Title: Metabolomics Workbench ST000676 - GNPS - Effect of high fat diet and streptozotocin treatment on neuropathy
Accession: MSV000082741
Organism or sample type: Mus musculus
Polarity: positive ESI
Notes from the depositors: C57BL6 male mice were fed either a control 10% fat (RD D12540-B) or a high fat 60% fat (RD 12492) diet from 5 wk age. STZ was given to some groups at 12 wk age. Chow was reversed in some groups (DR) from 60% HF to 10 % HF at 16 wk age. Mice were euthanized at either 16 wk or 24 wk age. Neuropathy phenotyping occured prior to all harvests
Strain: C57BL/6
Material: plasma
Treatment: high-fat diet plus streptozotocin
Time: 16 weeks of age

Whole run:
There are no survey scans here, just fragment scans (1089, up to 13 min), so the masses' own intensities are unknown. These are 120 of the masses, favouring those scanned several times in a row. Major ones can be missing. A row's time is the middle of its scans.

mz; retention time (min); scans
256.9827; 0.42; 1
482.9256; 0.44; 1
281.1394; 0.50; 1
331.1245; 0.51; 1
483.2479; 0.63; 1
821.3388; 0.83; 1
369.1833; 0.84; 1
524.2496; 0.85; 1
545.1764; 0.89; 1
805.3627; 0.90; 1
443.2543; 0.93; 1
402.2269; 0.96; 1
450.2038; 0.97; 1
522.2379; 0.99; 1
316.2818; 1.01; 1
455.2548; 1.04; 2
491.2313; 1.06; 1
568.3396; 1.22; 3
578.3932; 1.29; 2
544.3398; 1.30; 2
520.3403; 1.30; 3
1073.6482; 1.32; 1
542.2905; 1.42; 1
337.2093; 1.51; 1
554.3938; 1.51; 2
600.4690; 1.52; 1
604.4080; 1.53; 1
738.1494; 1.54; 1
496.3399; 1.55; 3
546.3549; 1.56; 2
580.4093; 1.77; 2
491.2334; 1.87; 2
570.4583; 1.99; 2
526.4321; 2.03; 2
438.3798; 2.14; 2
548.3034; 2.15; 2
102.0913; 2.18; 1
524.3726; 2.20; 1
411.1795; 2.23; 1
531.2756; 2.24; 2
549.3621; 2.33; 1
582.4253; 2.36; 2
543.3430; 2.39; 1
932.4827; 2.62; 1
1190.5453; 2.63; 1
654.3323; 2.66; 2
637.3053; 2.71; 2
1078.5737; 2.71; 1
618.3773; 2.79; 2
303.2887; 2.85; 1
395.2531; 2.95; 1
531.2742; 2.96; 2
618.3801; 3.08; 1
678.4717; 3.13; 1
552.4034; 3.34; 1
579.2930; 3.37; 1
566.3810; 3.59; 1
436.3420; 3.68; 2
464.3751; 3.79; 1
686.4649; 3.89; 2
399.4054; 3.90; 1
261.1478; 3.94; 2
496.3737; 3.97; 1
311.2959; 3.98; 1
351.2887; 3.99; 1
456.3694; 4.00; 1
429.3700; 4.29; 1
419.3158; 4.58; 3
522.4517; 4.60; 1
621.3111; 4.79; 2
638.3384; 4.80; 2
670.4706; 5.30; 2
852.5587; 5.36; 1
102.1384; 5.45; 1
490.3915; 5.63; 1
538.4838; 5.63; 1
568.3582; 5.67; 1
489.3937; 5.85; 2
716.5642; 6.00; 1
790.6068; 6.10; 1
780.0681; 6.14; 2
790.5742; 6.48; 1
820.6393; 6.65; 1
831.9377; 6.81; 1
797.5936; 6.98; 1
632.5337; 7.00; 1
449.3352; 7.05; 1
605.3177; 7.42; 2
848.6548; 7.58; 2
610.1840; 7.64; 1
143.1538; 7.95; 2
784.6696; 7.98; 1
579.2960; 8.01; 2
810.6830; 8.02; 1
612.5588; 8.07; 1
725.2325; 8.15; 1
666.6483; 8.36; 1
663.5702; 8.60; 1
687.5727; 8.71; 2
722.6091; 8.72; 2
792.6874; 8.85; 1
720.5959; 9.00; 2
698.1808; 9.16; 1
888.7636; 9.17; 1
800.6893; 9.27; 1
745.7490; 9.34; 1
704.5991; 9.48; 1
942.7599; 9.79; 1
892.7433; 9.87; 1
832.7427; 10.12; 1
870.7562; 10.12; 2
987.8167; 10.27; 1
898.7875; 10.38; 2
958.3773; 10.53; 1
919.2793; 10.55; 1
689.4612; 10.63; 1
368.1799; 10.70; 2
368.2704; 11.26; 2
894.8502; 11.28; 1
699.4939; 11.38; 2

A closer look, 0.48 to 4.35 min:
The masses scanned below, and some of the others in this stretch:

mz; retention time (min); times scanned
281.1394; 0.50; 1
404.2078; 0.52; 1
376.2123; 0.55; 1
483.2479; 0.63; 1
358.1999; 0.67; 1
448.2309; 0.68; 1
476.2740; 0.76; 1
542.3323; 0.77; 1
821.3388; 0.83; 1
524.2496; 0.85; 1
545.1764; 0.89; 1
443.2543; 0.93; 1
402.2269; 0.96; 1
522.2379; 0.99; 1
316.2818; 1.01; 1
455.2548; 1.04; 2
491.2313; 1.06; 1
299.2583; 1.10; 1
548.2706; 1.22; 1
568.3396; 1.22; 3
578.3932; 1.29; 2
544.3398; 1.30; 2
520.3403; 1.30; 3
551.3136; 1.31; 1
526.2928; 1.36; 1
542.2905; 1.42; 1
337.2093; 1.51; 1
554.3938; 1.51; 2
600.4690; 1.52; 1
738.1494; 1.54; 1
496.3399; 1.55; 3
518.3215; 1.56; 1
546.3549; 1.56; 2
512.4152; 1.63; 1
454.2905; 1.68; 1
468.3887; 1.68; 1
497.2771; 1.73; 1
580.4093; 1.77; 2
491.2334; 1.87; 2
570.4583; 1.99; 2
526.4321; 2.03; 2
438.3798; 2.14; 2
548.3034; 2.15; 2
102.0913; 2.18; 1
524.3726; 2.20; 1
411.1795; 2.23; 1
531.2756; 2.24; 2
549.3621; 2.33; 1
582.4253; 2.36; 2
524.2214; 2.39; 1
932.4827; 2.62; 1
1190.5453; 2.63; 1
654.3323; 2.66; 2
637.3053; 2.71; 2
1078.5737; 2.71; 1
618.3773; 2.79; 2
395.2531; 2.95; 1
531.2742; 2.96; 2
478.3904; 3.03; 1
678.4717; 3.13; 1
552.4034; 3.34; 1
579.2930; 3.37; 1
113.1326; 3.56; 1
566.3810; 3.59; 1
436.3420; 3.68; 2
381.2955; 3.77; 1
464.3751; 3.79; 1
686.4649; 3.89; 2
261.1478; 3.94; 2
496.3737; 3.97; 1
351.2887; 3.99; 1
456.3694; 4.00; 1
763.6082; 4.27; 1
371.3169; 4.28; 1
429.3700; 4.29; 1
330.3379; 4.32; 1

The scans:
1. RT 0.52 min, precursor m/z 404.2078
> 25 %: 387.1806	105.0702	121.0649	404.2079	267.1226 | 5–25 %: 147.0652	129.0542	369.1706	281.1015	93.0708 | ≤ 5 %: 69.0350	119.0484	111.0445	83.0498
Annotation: Likely formula C22H26O6 ([M+NH4]+, ion C22H30NO6+). Estimated probability 0.99.
Fragment ions:
93.0708 C7H9+
105.0702 C8H9+
121.0649 C8H9O+
129.0542 C6H9O3+
147.0652 C6H11O4+
267.1226 C14H19O5+
281.1015 C14H17O6+
369.1706 C22H25O5+ loss of H2O + NH3
387.1806 C22H27O6+ loss of NH3
404.2079 C22H30NO6+ precursor
Ranked candidates for C22H26O6 [M+NH4]+:
Cc1ccc(C2OC3COC(c4ccc(C)cc4)OC3C(C(O)CO)O2)cc1 47%
Cc1cccc(C2OC3COC(c4cccc(C)c4)OC3C(C(O)CO)O2)c1 6%
Cc1ccccc1C1OC2COC(c3ccccc3C)OC2C(C(O)CO)O1 5%
Cc1ccc(C2OCC(C3OC(c4ccc(C)cc4)OC3C(O)CO)O2)cc1 4%
something else 38%

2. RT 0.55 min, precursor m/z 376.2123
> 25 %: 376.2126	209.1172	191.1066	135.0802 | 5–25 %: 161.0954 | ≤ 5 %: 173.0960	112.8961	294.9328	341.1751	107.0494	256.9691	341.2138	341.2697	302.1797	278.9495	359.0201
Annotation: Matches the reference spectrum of Bisphenol A (2,3-dihydroxypropyl) glycidyl ether. Formula C21H26O5, ion [M+NH4]+, structure CC(C)(c1ccc(OCC(O)CO)cc1)c1ccc(OCC2CO2)cc1.
Fragment ions:
135.0802 C9H11O+
161.0954 C11H13O+
173.0960 C12H13O+
191.1066 C12H15O2+
209.1172 C12H17O3+
341.1751 C21H25O4+ loss of H2O + NH3
376.2126 C21H30NO5+ precursor

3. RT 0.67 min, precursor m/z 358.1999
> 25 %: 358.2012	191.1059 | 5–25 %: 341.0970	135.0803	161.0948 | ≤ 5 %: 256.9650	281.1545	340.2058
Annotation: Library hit: Bisphenol A diglycidyl ether; C21H24O4; [M+NH4]+; CC(C)(c1ccc(OCC2CO2)cc1)c1ccc(OCC2CO2)cc1. Compound class: Benzene and substituted derivatives.
Fragment ions:
135.0803 C9H11O+
161.0948 C11H13O+
191.1059 C12H15O2+
281.1545 C19H21O2+ loss of C2H7NO2
358.2012 C21H28NO4+ precursor

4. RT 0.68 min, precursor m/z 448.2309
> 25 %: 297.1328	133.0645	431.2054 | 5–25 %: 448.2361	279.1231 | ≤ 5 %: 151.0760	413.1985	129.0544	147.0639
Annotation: Likely formula C24H30O7 ([M+NH4]+, ion C24H34NO7+). Estimated probability 0.97.
Fragment ions:
133.0645 C9H9O+
151.0760 C9H11O2+
279.1231 C15H19O5+
297.1328 C15H21O6+
413.1985 C24H29O6+ loss of H2O + NH3
431.2054 C24H31O7+ loss of NH3
448.2361 C24H34NO7+ precursor

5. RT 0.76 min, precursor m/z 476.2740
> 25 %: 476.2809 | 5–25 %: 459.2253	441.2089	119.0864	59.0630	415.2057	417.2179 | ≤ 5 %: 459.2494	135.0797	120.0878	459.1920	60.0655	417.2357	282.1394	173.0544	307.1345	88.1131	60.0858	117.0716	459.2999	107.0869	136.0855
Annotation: Small ions: 173.0544 C6H9N2O4+, 119.0864 C9H11+, 88.1131 C5H14N+. Formula: undetermined. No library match.

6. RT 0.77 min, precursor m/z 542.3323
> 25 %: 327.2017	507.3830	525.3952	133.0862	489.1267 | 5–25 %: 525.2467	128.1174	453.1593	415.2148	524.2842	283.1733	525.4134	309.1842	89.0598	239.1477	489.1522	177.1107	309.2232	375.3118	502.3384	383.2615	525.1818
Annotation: Small ions: 128.1174 C6H14N3+, 89.0598 C4H9O2+. Formula: undetermined. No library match.

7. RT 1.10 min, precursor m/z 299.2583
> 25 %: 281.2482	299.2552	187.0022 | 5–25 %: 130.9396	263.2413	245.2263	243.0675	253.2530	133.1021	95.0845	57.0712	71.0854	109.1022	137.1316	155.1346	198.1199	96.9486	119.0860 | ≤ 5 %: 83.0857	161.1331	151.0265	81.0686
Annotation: Likely formula C18H34O3 ([M+H]+, ion C18H35O3+). Estimated probability 0.95. Likely class: Fatty Acyls.
Fragment ions:
71.0854 C5H11+
81.0686 C6H9+
83.0857 C6H11+
95.0845 C7H11+
109.1022 C8H13+
119.0860 C9H11+
133.1021 C10H13+
137.1316 C10H17+
161.1331 C12H17+
245.2263 C18H29+ loss of 3 H2O
253.2530 C17H33O+ loss of CH2O2
281.2482 C18H33O2+ loss of H2O
299.2552 C18H35O3+ precursor
Ranked candidates for C18H34O3 [M+H]+:
10-Oxooctadecanoic acid, CCCCCCCCC(=O)CCCCCCCCC(=O)O 16%
FA 18:1+1O, CCCCCCCCC1OC1CCCCCCCC(=O)O 7%
9-Oxooctadecanoic acid, CCCCCCCCCC(=O)CCCCCCCC(=O)O 4%
8-oxo-octadecanoic acid, CCCCCCCCCCC(=O)CCCCCCC(=O)O 4%
something else 69%

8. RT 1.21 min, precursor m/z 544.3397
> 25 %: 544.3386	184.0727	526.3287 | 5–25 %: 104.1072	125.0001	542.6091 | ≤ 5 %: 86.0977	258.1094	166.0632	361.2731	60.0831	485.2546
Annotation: LPC 20:4, C28H50NO7P, [M+H]+; lysophosphatidylcholine by its class-specific fragments. The chain is known only by its carbons and double bonds.
Fragment ions:
86.0977 C5H12N+
104.1072 C5H14NO+
125.0001 C2H6O4P+
166.0632 C5H13NO3P+
184.0727 C5H15NO4P+
258.1094 C8H21NO6P+
526.3287 C28H49NO6P+ loss of H2O
544.3386 C28H51NO7P+ precursor

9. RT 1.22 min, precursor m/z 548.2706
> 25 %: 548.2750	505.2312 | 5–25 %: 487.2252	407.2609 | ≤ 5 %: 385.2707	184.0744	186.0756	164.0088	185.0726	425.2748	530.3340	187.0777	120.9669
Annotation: Tentatively the lipid LPE 22:6 (C27H44NO7P, [M+Na]+). Estimated probability 0.55.
Fragment ions:
186.0756 C8H12NO4+
487.2252 C25H37NaO6P+ loss of C2H7NO
505.2312 C25H39NaO7P+ loss of C2H5N
548.2750 C27H44NNaO7P+ precursor

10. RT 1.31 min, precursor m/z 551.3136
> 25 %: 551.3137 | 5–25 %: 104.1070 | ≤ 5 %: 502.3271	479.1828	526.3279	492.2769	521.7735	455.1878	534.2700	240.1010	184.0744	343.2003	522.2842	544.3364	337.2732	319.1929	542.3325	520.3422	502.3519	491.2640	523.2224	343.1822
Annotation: Tentative composition C30H48O7P+. Another ion of the same compound would help confirm this.

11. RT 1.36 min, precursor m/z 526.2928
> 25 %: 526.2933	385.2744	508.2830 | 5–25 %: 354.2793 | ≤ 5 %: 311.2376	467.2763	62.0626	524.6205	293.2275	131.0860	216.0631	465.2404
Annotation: Level 3: LPE 22:6 | C27H44NO7P | [M+H]+. The chain is known only by its carbons and double bonds.
Fragment ions:
311.2376 C22H31O+
385.2744 C25H37O3+
508.2830 C27H43NO6P+ loss of H2O
526.2933 C27H45NO7P+ precursor

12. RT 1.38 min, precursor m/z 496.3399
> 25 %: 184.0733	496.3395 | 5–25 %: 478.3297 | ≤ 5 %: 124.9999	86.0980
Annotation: The ion is C24H51NO7P+. Estimated probability 0.99. Likely class: Glycerophospholipids.
Fragment ions:
124.9999 C2H6O4P+
184.0733 C5H15NO4P+
478.3297 C24H49NO6P+ loss of H2O
496.3395 C24H51NO7P+ precursor

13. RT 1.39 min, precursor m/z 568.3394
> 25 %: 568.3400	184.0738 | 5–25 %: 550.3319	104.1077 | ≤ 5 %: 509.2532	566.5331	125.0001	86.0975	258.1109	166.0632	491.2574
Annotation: Lipid: LPC 22:6 (C30H50NO7P, [M+H]+). The chain is known only by its carbons and double bonds.
Fragment ions:
86.0975 C5H12N+
104.1077 C5H14NO+
125.0001 C2H6O4P+
184.0738 C5H15NO4P+
550.3319 C30H49NO6P+ loss of H2O
568.3400 C30H51NO7P+ precursor

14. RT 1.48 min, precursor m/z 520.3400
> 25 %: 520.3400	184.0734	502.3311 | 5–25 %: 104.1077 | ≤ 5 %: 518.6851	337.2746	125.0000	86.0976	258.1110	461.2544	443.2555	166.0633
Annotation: Level 3: LPC 18:2 | C26H50NO7P | [M+H]+.
Fragment ions:
86.0976 C5H12N+
104.1077 C5H14NO+
125.0000 C2H6O4P+
184.0734 C5H15NO4P+
337.2746 C21H37O3+
443.2555 C23H40O6P+
502.3311 C26H49NO6P+ loss of H2O
520.3400 C26H51NO7P+ precursor

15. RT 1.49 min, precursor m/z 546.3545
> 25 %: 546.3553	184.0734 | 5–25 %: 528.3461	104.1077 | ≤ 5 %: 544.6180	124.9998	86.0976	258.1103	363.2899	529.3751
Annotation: Level 3: LPC 20:3 | C28H52NO7P | [M+H]+. Double-bond position and branching are not determined.
Fragment ions:
104.1077 C5H14NO+
124.9998 C2H6O4P+
184.0734 C5H15NO4P+
528.3461 C28H51NO6P+ loss of H2O
546.3553 C28H53NO7P+ precursor

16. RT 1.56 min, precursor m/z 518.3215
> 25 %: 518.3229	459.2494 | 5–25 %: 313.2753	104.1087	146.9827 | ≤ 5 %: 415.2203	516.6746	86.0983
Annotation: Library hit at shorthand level: LPC 16:0 | C24H50NO7P | [M+Na]+. Compound class: lysophosphatidylcholine.
Fragment ions:
146.9827 C2H5NaO4P+
313.2753 C19H37O3+
459.2494 C21H41NaO7P+ loss of C3H9N
518.3229 C24H50NNaO7P+ precursor

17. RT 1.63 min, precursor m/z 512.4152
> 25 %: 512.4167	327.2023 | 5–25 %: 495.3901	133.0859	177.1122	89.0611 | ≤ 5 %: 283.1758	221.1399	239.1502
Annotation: Likely formula C26H54O8 ([M+NH4]+, ion C26H58NO8+). Estimated probability 0.97. Likely class: Organooxygen compounds.
Fragment ions:
133.0859 C6H13O3+
177.1122 C8H17O4+
327.2023 C14H31O8+
495.3901 C26H55O8+ loss of NH3
512.4167 C26H58NO8+ precursor
Ranked candidates for C26H54O8 [M+NH4]+:
Dodecylheptaglycol, CCCCCCCCCCCCOCCOCCOCCOCCOCCOCCOCCO 18%
CCCCCCCCCCC(C)OCCOCCOCCOCCOCCOCCOCCO (in silico) 7%
CCCCCCCC(CCCC)OCCOCCOCCOCCOCCOCCOCCO 6%
something else 69%

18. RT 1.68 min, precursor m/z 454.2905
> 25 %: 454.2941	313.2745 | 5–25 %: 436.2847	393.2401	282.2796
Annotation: C21H44NO7P, seen as [M+H]+: LPE 16:0. Class: lysophosphatidylethanolamine.
Fragment ions:
282.2796 C18H36NO+
313.2745 C19H37O3+
393.2401 C19H38O6P+ loss of C2H7NO
436.2847 C21H43NO6P+ loss of H2O
454.2941 C21H45NO7P+ precursor

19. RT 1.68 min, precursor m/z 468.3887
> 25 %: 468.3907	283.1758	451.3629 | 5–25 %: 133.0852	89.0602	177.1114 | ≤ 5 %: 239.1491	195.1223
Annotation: Likely formula C24H50O7 ([M+NH4]+, ion C24H54NO7+). Estimated probability 0.98. Likely class: Organooxygen compounds.
Fragment ions:
283.1758 C12H27O7+
451.3629 C24H51O7+ loss of NH3
468.3907 C24H54NO7+ precursor
Ranked candidates for C24H50O7 [M+NH4]+:
Hexaethylene glycol monododecyl ether, CCCCCCCCCCCCOCCOCCOCCOCCOCCOCCO 45%
CCCCCCCCCCC(C)OCCOCCOCCOCCOCCOCCO (in silico) 4%
CCCCCCCC(CCCC)OCCOCCOCCOCCOCCOCCO 3%
something else 48%

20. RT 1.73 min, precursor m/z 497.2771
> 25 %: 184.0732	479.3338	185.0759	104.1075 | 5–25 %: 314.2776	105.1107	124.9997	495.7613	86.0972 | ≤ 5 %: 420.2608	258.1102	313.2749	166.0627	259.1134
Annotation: Small ions: 104.1075 C5H14NO+, 86.0972 C5H12N+. Often a marker: 104.1075 (choline); isomers are possible. Formula: undetermined. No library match.

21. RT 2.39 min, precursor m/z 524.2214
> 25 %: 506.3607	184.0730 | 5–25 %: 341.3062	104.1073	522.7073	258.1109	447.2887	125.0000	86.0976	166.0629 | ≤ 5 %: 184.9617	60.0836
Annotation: Small ions: 104.1073 C5H14NO+, 86.0976 C5H12N+. Often a marker: 104.1073 (choline); isomers are possible. Formula: undetermined. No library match.

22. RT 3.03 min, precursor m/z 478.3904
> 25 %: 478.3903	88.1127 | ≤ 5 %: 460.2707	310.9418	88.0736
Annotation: The ion is C29H52NO4+. Estimated probability 0.97.
Fragment ions:
88.1127 C5H14N+
478.3903 C29H52NO4+ precursor

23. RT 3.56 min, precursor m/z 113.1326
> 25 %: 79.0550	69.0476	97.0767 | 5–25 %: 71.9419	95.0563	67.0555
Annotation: Tentative composition C8H17+. Some main peaks are unassigned, so the spectrum may be mixed.

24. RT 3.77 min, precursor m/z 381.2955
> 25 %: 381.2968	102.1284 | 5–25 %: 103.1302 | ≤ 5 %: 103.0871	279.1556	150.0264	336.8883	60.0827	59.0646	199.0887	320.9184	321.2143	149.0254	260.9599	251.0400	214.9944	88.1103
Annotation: Tentative composition C21H42NaO4+. Another ion of the same compound would help confirm this.

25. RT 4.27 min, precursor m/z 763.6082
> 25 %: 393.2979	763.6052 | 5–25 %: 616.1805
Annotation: [2M+Na]+ of C22H42O4; best candidate, uncertain: Di(2-ethylhexyl) adipate, CCCCC(CC)COC(=O)CCCCC(=O)OCC(CC)CCCC. Estimated probability 0.53. Likely class: Fatty Acyls. Another ion of the same compound would help confirm this.

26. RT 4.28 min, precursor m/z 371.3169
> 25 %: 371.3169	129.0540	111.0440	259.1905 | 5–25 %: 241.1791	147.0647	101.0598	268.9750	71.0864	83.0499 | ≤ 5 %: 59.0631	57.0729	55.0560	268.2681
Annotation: Appears at about the same time as scan 25, and together they fit one molecule, C22H42O4, as [2M+Na]+ there and [M+H]+ here. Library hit: Di(2-ethylhexyl) adipate; C22H42O4; [M+H]+; CCCCC(CC)COC(=O)CCCCC(=O)OCC(CC)CCCC. No standard was run, so an isomer is possible. Class: Fatty Acyls.
Fragment ions:
71.0864 C5H11+
83.0499 C5H7O+
101.0598 C5H9O2+
111.0440 C6H7O2+
129.0540 C6H9O3+
147.0647 C6H11O4+
241.1791 C14H25O3+
259.1905 C14H27O4+
371.3169 C22H43O4+ precursor

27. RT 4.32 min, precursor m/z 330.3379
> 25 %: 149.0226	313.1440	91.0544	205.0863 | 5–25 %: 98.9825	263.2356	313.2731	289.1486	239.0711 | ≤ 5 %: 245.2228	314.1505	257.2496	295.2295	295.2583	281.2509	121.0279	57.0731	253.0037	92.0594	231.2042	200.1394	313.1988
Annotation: Tentative composition C20H44NO2+. Some main peaks are unassigned, so the spectrum may be mixed.

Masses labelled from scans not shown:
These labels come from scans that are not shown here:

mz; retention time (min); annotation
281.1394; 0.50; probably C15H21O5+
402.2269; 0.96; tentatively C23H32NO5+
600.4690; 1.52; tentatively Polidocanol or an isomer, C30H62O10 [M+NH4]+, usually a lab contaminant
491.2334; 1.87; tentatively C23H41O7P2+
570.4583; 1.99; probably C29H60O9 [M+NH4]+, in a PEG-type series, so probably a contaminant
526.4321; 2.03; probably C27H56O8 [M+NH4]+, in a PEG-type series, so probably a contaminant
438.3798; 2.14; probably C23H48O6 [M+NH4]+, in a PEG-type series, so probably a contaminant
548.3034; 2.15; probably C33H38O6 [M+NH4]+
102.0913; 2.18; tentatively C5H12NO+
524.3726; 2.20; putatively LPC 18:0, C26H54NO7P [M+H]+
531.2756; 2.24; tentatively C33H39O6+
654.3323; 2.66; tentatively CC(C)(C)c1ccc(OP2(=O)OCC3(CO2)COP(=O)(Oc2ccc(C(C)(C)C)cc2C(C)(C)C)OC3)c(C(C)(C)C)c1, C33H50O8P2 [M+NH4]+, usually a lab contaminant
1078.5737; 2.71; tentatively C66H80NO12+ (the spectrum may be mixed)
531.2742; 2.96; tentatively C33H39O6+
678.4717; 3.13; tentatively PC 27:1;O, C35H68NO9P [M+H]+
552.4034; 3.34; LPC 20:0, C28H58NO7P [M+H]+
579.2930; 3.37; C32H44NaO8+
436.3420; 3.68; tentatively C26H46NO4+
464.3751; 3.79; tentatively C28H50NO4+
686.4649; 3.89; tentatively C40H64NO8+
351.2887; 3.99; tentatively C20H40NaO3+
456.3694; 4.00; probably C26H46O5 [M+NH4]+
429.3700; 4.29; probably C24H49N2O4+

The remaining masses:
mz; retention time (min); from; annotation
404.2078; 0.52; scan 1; probably C22H26O6 [M+NH4]+
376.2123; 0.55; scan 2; putatively Bisphenol A (2,3-dihydroxypropyl) glycidyl ether, C21H26O5 [M+NH4]+, usually a lab contaminant
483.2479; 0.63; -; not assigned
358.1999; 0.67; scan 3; putatively Bisphenol A diglycidyl ether, C21H24O4 [M+NH4]+, usually a lab contaminant
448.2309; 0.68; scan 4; probably C24H30O7 [M+NH4]+
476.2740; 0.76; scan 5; not assigned
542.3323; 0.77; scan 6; not assigned
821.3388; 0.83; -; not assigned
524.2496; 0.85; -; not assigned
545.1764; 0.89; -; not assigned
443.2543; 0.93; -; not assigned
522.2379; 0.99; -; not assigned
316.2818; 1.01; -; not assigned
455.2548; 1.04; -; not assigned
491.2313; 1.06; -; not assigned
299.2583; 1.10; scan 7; probably C18H34O3 [M+H]+
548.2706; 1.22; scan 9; tentatively LPE 22:6, C27H44NO7P [M+Na]+
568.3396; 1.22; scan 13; LPC 22:6, C30H50NO7P [M+H]+
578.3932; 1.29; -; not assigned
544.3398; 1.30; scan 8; LPC 20:4, C28H50NO7P [M+H]+
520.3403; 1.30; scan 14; LPC 18:2, C26H50NO7P [M+H]+
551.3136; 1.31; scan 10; tentatively C30H48O7P+
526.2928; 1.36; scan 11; LPE 22:6, C27H44NO7P [M+H]+
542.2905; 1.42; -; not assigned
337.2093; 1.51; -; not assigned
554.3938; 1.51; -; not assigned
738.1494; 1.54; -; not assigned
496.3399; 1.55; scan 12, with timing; probably [M+H]+ of the molecule that gives 518.3215 (putatively LPC 16:0)
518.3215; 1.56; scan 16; putatively LPC 16:0, C24H50NO7P [M+Na]+
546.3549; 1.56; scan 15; LPC 20:3, C28H52NO7P [M+H]+
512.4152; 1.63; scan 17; probably C26H54O8 [M+NH4]+, in a PEG-type series, so probably a contaminant
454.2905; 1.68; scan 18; putatively LPE 16:0, C21H44NO7P [M+H]+
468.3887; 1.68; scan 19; probably C24H50O7 [M+NH4]+, in a PEG-type series, so probably a contaminant
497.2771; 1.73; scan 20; not assigned
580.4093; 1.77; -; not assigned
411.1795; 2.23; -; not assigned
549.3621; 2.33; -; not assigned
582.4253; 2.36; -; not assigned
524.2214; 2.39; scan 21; not assigned
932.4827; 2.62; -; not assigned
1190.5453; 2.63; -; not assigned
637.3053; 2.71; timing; probably [M+H]+ of the molecule that gives 654.3323 (C33H50O8P2), usually a lab contaminant
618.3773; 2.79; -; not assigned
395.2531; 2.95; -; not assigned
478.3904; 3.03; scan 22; C29H52NO4+
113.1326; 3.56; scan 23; tentatively C8H17+ (the spectrum may be mixed)
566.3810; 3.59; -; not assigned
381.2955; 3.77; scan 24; tentatively C21H42NaO4+
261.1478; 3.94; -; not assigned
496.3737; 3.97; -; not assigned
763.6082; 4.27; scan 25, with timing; probably [2M+Na]+ of the molecule that gives 371.3169 (putatively Di(2-ethylhexyl) adipate), usually a lab contaminant
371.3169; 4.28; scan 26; putatively Di(2-ethylhexyl) adipate, C22H42O4 [M+H]+, usually a lab contaminant
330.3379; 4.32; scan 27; tentatively C20H44NO2+ (the spectrum may be mixed)

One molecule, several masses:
- At 1.56 min, 2 masses probably come from one molecule, putatively LPC 16:0 (C24H50NO7P): 518.3215 [M+Na]+ and 496.3399 [M+H]+.
- At 2.66 min, 2 masses probably come from one molecule, tentatively CC(C)(C)c1ccc(OP2(=O)OCC3(CO2)COP(=O)(Oc2ccc(C(C)(C)C)cc2C(C)(C)C)OC3)c(C(C)(C)C)c1 (C33H50O8P2), usually a lab contaminant: 654.3323 [M+NH4]+ and 637.3053 [M+H]+.
- At 4.28 min, 2 masses probably come from one molecule, putatively Di(2-ethylhexyl) adipate (C22H42O4), usually a lab contaminant: 371.3169 [M+H]+ and 763.6082 [2M+Na]+.